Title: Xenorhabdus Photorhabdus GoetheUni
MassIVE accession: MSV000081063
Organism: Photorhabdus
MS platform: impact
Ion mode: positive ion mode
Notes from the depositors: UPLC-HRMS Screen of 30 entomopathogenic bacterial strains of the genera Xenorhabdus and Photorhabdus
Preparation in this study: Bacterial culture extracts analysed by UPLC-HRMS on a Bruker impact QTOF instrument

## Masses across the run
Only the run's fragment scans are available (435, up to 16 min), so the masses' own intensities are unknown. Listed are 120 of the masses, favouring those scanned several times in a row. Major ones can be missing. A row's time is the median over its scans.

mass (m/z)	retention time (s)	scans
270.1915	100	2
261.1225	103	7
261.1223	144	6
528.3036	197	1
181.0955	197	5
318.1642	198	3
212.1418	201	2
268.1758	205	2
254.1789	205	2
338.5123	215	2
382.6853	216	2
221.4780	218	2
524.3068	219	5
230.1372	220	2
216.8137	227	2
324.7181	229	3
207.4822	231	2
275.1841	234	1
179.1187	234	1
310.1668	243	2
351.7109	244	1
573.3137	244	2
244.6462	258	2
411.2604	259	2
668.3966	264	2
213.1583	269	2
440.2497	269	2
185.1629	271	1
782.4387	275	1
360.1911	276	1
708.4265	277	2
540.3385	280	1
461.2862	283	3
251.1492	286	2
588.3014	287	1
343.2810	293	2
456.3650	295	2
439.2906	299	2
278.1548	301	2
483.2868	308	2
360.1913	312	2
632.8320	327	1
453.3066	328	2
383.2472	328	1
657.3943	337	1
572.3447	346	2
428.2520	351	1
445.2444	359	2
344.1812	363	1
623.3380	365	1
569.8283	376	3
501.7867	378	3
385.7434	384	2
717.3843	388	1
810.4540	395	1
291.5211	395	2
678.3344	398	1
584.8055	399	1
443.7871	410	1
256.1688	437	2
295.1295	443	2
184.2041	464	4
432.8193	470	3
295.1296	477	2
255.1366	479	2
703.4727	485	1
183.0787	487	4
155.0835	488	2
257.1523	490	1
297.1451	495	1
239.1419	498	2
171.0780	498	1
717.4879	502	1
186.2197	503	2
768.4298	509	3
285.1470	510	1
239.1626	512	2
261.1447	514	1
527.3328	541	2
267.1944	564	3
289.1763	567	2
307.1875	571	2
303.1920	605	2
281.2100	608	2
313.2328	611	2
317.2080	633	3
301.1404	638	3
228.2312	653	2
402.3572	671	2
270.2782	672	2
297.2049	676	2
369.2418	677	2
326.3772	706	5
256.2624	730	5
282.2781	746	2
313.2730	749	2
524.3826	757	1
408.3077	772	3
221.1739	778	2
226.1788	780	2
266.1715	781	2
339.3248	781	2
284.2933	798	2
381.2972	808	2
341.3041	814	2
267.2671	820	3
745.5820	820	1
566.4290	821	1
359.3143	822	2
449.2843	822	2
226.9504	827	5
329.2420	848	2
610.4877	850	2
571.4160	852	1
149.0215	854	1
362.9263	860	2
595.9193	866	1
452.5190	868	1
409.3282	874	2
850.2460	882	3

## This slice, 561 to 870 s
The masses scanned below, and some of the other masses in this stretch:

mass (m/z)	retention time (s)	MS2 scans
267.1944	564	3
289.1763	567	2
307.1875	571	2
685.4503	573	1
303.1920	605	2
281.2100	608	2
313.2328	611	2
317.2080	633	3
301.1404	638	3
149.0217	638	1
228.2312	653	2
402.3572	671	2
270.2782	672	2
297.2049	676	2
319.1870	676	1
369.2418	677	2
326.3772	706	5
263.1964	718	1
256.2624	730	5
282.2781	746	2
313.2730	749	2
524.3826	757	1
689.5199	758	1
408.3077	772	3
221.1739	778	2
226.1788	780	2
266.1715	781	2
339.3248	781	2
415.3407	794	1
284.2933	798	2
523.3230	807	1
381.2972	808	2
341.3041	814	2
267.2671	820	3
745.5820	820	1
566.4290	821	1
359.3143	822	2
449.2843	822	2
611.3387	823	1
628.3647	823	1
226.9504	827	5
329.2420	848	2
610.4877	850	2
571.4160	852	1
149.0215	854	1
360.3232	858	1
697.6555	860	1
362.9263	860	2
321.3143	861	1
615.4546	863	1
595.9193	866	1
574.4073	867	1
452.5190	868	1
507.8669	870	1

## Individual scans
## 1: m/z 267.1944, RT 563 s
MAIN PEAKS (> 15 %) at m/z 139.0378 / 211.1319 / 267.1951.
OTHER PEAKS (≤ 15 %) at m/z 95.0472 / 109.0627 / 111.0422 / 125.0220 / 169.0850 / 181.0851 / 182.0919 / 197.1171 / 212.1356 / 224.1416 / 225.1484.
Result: C16H27O3+; most likely C16H26O3 as [M+H]+. No structure assigned.
Peak assignments:
  95.0472 C6H7O+
  109.0627 C7H9O+
  111.0422 C6H7O2+
  125.0220 C6H5O3+
  139.0378 C7H7O3+
  169.0850 C9H13O3+
  181.0851 C10H13O3+
  197.1171 C11H17O3+
  211.1319 C12H19O3+
  225.1484 C13H21O3+
  267.1951 precursor

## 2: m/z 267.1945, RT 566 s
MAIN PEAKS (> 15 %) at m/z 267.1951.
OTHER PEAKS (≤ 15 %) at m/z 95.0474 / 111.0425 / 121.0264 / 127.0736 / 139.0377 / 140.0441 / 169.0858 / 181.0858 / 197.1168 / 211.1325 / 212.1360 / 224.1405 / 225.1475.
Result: Composition C16H27O3+; not identified further. Likely class: Pyrans.
Peak assignments:
  95.0474 C6H7O+
  111.0425 C6H7O2+
  121.0264 C7H5O2+
  127.0736 C7H11O2+
  139.0377 C7H7O3+
  169.0858 C9H13O3+
  181.0858 C10H13O3+
  197.1168 C11H17O3+
  211.1325 C12H19O3+
  225.1475 C13H21O3+
  267.1951 precursor

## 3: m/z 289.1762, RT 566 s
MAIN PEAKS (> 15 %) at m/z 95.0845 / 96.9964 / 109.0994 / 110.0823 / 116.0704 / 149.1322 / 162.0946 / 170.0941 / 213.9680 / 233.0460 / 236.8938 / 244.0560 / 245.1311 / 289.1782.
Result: Appears at about the same time as scan 1, and the two masses fit one molecule, C16H26O3, as [M+H]+ there and [M+Na]+ here. So this ion is probably C16H26NaO3+.

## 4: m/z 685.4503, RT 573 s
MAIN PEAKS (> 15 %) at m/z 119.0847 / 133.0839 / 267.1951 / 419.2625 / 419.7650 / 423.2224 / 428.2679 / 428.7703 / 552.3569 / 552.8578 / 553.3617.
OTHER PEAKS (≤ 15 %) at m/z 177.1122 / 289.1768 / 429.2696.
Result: Ranked ion formulas (unconfirmed): C37H65O11+, score 0.17.

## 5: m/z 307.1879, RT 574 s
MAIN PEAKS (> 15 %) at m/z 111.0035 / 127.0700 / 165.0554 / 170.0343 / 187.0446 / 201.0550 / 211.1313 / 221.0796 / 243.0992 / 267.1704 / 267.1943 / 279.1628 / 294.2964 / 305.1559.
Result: Ion formula probably C18H27O4+. The call may need more than this one scan. Some main peaks are unassigned, so the spectrum may be mixed.

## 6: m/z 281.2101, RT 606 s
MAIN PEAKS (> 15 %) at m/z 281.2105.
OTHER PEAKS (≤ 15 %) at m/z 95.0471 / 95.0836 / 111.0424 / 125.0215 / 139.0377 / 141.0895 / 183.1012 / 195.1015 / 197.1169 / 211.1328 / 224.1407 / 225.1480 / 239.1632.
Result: C17H29O3+; most likely C17H28O3 as [M+H]+. No structure assigned.
Peak assignments:
  95.0471 C6H7O+
  95.0836 C7H11+
  111.0424 C6H7O2+
  125.0215 C6H5O3+
  139.0377 C7H7O3+
  141.0895 C8H13O2+
  183.1012 C10H15O3+
  195.1015 C11H15O3+
  197.1169 C11H17O3+
  211.1328 C12H19O3+
  225.1480 C13H21O3+
  239.1632 C14H23O3+
  281.2105 precursor
Candidates for C17H28O3 [M+H]+, with the chance of each:
  Photopyrone C, CCCCCCCCc1c(O)cc(CC(C)C)oc1=O (14%)
  CCCCCCCc1c(O)cc(CCCCC)oc1=O (in silico) (6%)
  something else (80%)

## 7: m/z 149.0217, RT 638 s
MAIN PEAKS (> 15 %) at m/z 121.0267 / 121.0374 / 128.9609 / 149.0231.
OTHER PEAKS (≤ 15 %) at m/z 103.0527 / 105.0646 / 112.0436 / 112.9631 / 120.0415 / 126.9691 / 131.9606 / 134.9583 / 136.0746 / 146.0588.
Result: Composition C8H5O3+; not identified further. This scan alone may not settle the call. Some main peaks are unassigned, so the spectrum may be mixed.

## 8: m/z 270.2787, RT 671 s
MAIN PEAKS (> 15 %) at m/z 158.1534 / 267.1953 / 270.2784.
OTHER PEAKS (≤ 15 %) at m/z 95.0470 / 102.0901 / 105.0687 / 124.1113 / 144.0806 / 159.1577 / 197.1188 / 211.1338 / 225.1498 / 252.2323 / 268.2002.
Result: C17H36NO+; most likely C17H35NO as [M+H]+. No structure assigned.
Peak assignments:
  102.0901 C5H12NO+
  124.1113 C8H14N+
  158.1534 C9H20NO+
  270.2784 precursor
Candidates for C17H35NO [M+H]+, with the chance of each:
  N-octylnonanamide, CCCCCCCCNC(=O)CCCCCCCC (24%)
  N-(2-ethylhexyl)-3,5,5-trimethylhexanamide, CCCCC(CC)CNC(=O)CC(C)CC(C)(C)C (4%)
  7-methyl-N-octyloctanamide, CCCCCCCCNC(=O)CCCCCC(C)C (3%)
  something else (69%)

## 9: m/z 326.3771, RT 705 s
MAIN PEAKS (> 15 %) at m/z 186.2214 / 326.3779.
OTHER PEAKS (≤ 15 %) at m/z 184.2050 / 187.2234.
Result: [M]+ of C22H48N: Didecyl-dimethylammonium, CCCCCCCCCC[N+](C)(C)CCCCCCCCCC, or an isomer much like it.
Peak assignments:
  184.2050 C12H26N+
  186.2214 C12H28N+
  326.3779 precursor

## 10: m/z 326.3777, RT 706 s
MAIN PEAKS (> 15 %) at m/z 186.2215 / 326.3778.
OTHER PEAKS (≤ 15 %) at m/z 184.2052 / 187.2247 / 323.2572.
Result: [M]+ of C22H48N: Didecyl-dimethylammonium, CCCCCCCCCC[N+](C)(C)CCCCCCCCCC, or an isomer much like it. Likely class: Organonitrogen compounds.
Peak assignments:
  184.2052 C12H26N+
  186.2215 C12H28N+
  326.3778 precursor

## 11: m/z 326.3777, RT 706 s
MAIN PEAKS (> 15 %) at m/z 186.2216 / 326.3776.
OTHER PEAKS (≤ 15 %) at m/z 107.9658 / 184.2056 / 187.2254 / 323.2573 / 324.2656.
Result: [M]+ of C22H48N: Didecyl-dimethylammonium, CCCCCCCCCC[N+](C)(C)CCCCCCCCCC, or an isomer much like it.
Peak assignments:
  184.2056 C12H26N+
  186.2216 C12H28N+
  326.3776 precursor

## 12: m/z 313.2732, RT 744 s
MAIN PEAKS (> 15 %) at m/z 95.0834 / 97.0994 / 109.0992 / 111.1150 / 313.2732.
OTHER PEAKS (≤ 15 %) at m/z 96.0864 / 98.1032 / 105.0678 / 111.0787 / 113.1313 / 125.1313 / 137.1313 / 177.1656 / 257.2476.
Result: Composition C19H37O3+; not identified further.
Peak assignments:
  95.0834 C7H11+
  97.0994 C7H13+
  105.0678 C8H9+
  109.0992 C8H13+
  111.0787 C7H11O+
  111.1150 C8H15+
  113.1313 C8H17+
  125.1313 C9H17+
  137.1313 C10H17+
  257.2476 C16H33O2+
  313.2732 precursor

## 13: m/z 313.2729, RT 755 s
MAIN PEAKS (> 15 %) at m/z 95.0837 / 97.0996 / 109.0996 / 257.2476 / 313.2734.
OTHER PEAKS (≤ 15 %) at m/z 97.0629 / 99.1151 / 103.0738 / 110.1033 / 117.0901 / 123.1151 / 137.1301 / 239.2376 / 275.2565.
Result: Likely the lipid MG 16:0 (C19H38O4, [M+H-H2O]+).
Peak assignments:
  95.0837 C7H11+
  97.0629 C6H9O+
  97.0996 C7H13+
  99.1151 C7H15+
  103.0738 C5H11O2+
  109.0996 C8H13+
  117.0901 C6H13O2+
  123.1151 C9H15+
  137.1301 C10H17+
  257.2476 C16H33O2+
  275.2565 C16H35O3+
  313.2734 precursor

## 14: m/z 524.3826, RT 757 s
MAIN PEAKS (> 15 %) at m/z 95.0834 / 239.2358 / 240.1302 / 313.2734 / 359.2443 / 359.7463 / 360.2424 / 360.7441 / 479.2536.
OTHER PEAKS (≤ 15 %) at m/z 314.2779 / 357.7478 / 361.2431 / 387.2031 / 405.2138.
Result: No annotation.

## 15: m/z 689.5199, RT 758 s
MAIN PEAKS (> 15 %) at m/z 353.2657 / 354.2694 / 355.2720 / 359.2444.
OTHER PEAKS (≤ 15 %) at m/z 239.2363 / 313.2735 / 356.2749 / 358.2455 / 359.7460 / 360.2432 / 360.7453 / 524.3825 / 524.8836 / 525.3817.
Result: Ranked ion formulas (unconfirmed): C37H74N2O7P+, score 0.08.

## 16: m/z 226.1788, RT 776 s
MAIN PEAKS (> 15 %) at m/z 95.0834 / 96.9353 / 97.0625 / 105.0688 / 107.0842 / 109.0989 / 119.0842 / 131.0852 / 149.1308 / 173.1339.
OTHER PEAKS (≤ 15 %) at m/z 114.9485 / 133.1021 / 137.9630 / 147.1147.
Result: Composition C13H24NO2+; not identified further.
Peak assignments:
  95.0834 C7H11+
  97.0625 C6H9O+
  105.0688 C8H9+
  107.0842 C8H11+
  109.0989 C8H13+
  119.0842 C9H11+
  131.0852 C10H11+
  147.1147 C11H15+
  149.1308 C11H17+

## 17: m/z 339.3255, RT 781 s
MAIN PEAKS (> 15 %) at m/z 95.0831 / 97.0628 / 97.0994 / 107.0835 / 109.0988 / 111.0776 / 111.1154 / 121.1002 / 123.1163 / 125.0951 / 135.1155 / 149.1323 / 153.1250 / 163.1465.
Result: Composition C22H43O2+; not identified further.
Peak assignments:
  95.0831 C7H11+
  97.0628 C6H9O+
  97.0994 C7H13+
  107.0835 C8H11+
  109.0988 C8H13+
  111.0776 C7H11O+
  111.1154 C8H15+
  121.1002 C9H13+
  123.1163 C9H15+
  125.0951 C8H13O+
  135.1155 C10H15+
  149.1323 C11H17+
  153.1250 C10H17O+
  163.1465 C12H19+

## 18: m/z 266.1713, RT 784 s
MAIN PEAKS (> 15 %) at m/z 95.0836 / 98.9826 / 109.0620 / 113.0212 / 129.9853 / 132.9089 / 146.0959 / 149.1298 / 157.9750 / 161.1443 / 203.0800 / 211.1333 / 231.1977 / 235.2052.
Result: Ion formula probably C13H25NNaO3+. Another ion of the same compound would help confirm this. Some main peaks are unassigned, so the spectrum may be mixed.

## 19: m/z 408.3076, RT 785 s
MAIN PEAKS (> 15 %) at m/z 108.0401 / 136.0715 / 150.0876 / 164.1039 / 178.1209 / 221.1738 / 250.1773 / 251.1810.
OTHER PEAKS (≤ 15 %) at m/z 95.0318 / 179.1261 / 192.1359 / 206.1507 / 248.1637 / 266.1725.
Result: Ranked ion formulas (unconfirmed): C24H42NO4+, score 0.83. The first would be C24H41NO4 as [M+H]+. Assuming C24H42NO4+: peaks explained: 266.1725 C15H24NO3+, 250.1773 C15H24NO2+, 248.1637 C15H22NO2+, 221.1738 C11H25O4+, 206.1507 C13H20NO+, 192.1359 C12H18NO+, 178.1209 C11H16NO+, 164.1039 C10H14NO+, 95.0318 C2H7O4+.

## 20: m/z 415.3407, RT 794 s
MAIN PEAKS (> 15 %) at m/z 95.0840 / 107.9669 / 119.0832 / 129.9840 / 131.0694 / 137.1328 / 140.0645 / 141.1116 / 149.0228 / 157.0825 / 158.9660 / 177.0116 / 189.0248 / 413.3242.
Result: Ion formula probably C24H47O5+. This scan alone may not settle the call. Some main peaks are unassigned, so the spectrum may be mixed.

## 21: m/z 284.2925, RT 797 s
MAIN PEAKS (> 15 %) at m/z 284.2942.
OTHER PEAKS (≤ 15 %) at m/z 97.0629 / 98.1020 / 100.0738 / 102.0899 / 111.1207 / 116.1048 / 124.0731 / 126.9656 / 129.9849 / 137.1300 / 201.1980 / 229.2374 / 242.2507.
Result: Ion formula probably C18H38NO+.
Peak assignments:
  97.0629 C6H9O+
  100.0738 C5H10NO+
  102.0899 C5H12NO+
  116.1048 C6H14NO+
  137.1300 C10H17+
  284.2942 precursor
Candidates for C18H37NO [M+H]+, with the chance of each:
  N,N-dimethylhexadecanamide, CCCCCCCCCCCCCCCC(=O)N(C)C (6%)
  Dodecanamide, N-hexyl-, CCCCCCCCCCCC(=O)NCCCCCC (6%)
  something else (88%)

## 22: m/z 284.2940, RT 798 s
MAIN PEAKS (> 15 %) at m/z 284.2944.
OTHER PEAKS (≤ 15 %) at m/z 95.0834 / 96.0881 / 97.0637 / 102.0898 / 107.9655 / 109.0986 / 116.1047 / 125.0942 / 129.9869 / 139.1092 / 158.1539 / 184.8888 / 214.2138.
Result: Composition C18H38NO+; not identified further.
Peak assignments:
  95.0834 C7H11+
  97.0637 C6H9O+
  102.0898 C5H12NO+
  109.0986 C8H13+
  116.1047 C6H14NO+
  125.0942 C8H13O+
  139.1092 C9H15O+
  158.1539 C9H20NO+
  214.2138 C13H28NO+
  284.2944 precursor
Candidates for C18H37NO [M+H]+, with the chance of each:
  N,N-dimethylhexadecanamide, CCCCCCCCCCCCCCCC(=O)N(C)C (14%)
  something else (86%)

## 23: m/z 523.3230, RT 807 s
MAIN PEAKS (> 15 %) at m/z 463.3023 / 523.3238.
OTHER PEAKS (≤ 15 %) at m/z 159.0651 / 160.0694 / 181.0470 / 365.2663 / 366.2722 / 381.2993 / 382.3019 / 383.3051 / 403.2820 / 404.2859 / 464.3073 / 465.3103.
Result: Tentatively 2,3-diacetyloxypropyl 12-acetyloxyoctadecanoate, CCCCCCC(CCCCCCCCCCC(=O)OCC(COC(C)=O)OC(C)=O)OC(C)=O or a related isomer (C27H48O8, [M+Na]+).
Peak assignments:
  159.0651 C7H11O4+
  381.2993 C23H41O4+
  523.3238 precursor
Candidates for C27H48O8 [M+Na]+, with the chance of each:
  2,3-diacetyloxypropyl 12-acetyloxyoctadecanoate, CCCCCCC(CCCCCCCCCCC(=O)OCC(COC(C)=O)OC(C)=O)OC(C)=O (37%)
  1,3-diacetyloxypropan-2-yl 12-acetyloxyoctadecanoate, CCCCCCC(CCCCCCCCCCC(=O)OC(COC(C)=O)COC(C)=O)OC(C)=O (7%)
  CCCCCCCC(CCCCCCCCCC(=O)OCC(COC(C)=O)OC(C)=O)OC(C)=O (6%)
  2,3-diacetyloxypropyl 3-acetyloxyoctadecanoate, CCCCCCCCCCCCCCCC(CC(=O)OCC(COC(C)=O)OC(C)=O)OC(C)=O (3%)
  something else (47%)

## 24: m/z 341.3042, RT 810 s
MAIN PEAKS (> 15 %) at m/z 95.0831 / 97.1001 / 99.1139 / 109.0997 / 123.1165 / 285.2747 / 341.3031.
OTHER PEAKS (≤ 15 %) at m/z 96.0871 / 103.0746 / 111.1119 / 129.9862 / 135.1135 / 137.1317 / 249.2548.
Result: Composition C21H41O3+; not identified further.
Peak assignments:
  95.0831 C7H11+
  97.1001 C7H13+
  103.0746 C5H11O2+
  109.0997 C8H13+
  123.1165 C9H15+
  137.1317 C10H17+
  249.2548 C18H33+
  285.2747 C18H37O2+
  341.3031 precursor

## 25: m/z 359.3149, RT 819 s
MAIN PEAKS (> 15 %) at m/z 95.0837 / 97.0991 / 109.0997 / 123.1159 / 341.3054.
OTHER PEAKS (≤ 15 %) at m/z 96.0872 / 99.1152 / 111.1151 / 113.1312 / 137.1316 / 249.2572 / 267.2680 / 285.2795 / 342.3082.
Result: [M+H]+ of MG 18:0, C21H42O4.
Peak assignments:
  95.0837 C7H11+
  97.0991 C7H13+
  99.1152 C7H15+
  109.0997 C8H13+
  111.1151 C8H15+
  113.1312 C8H17+
  123.1159 C9H15+
  137.1316 C10H17+
  249.2572 C18H33+
  267.2680 C18H35O+
  341.3054 C21H41O3+

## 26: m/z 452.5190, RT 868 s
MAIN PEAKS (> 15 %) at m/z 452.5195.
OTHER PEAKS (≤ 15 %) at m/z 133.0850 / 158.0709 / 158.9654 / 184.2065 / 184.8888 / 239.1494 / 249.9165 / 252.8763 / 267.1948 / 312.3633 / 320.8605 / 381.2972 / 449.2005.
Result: Ion formula probably C31H66N+. This scan alone may not settle the call.

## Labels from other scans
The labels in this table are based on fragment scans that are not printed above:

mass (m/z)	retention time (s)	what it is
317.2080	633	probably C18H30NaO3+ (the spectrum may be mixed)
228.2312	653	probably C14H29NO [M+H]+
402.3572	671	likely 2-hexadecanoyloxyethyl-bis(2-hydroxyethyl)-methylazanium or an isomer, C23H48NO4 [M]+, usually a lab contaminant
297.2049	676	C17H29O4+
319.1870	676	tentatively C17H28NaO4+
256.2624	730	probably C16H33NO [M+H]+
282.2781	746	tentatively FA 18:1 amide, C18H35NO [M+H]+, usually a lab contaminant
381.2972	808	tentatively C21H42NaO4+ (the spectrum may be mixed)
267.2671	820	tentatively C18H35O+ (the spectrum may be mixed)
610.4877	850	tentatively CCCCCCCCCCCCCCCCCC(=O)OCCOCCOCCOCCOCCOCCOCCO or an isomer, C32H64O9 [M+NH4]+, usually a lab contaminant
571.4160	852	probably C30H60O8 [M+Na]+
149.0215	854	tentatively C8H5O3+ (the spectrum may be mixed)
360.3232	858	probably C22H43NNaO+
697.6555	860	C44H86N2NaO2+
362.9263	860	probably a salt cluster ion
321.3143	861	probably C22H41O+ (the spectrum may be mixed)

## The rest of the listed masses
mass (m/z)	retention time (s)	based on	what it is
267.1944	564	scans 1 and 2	probably C16H26O3 [M+H]+
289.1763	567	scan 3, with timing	probably [M+Na]+ of the molecule that gives 267.1944 (C16H26O3)
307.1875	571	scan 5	tentatively C18H27O4+ (the spectrum may be mixed)
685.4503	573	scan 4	unlabelled
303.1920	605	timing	probably [M+Na]+ of the molecule that gives 281.2100 (C17H28O3)
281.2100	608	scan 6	probably C17H28O3 [M+H]+
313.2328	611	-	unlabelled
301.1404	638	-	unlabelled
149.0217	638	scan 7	probably C8H5O3+ (the spectrum may be mixed)
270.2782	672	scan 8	probably C17H35NO [M+H]+
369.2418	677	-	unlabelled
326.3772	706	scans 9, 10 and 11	Didecyl-dimethylammonium or an isomer, C22H48N [M]+, usually a lab contaminant
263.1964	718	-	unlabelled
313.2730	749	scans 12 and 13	likely MG 16:0, C19H38O4 [M+H-H2O]+
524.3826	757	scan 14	unlabelled
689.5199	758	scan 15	unlabelled
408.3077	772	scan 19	unlabelled
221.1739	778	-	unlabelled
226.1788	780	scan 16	C13H24NO2+
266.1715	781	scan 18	tentatively C13H25NNaO3+ (the spectrum may be mixed)
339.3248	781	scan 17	C22H43O2+
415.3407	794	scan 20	tentatively C24H47O5+ (the spectrum may be mixed)
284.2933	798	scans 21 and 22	tentatively C18H38NO+
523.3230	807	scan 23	tentatively 2,3-diacetyloxypropyl 12-acetyloxyoctadecanoate or an isomer, C27H48O8 [M+Na]+
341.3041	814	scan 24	C21H41O3+
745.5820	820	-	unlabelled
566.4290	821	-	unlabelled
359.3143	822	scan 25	MG 18:0, C21H42O4 [M+H]+
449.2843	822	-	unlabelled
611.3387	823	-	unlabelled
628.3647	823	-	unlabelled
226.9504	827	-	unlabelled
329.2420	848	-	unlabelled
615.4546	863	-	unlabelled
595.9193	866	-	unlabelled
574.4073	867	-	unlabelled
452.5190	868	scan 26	tentatively C31H66N+
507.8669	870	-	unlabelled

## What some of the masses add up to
- At 564 s, 2 masses probably come from one molecule, C16H26O3: 267.1944 [M+H]+ and 289.1763 [M+Na]+.
- At 608 s, 2 masses probably come from one molecule, C17H28O3: 281.2100 [M+H]+ and 303.1920 [M+Na]+.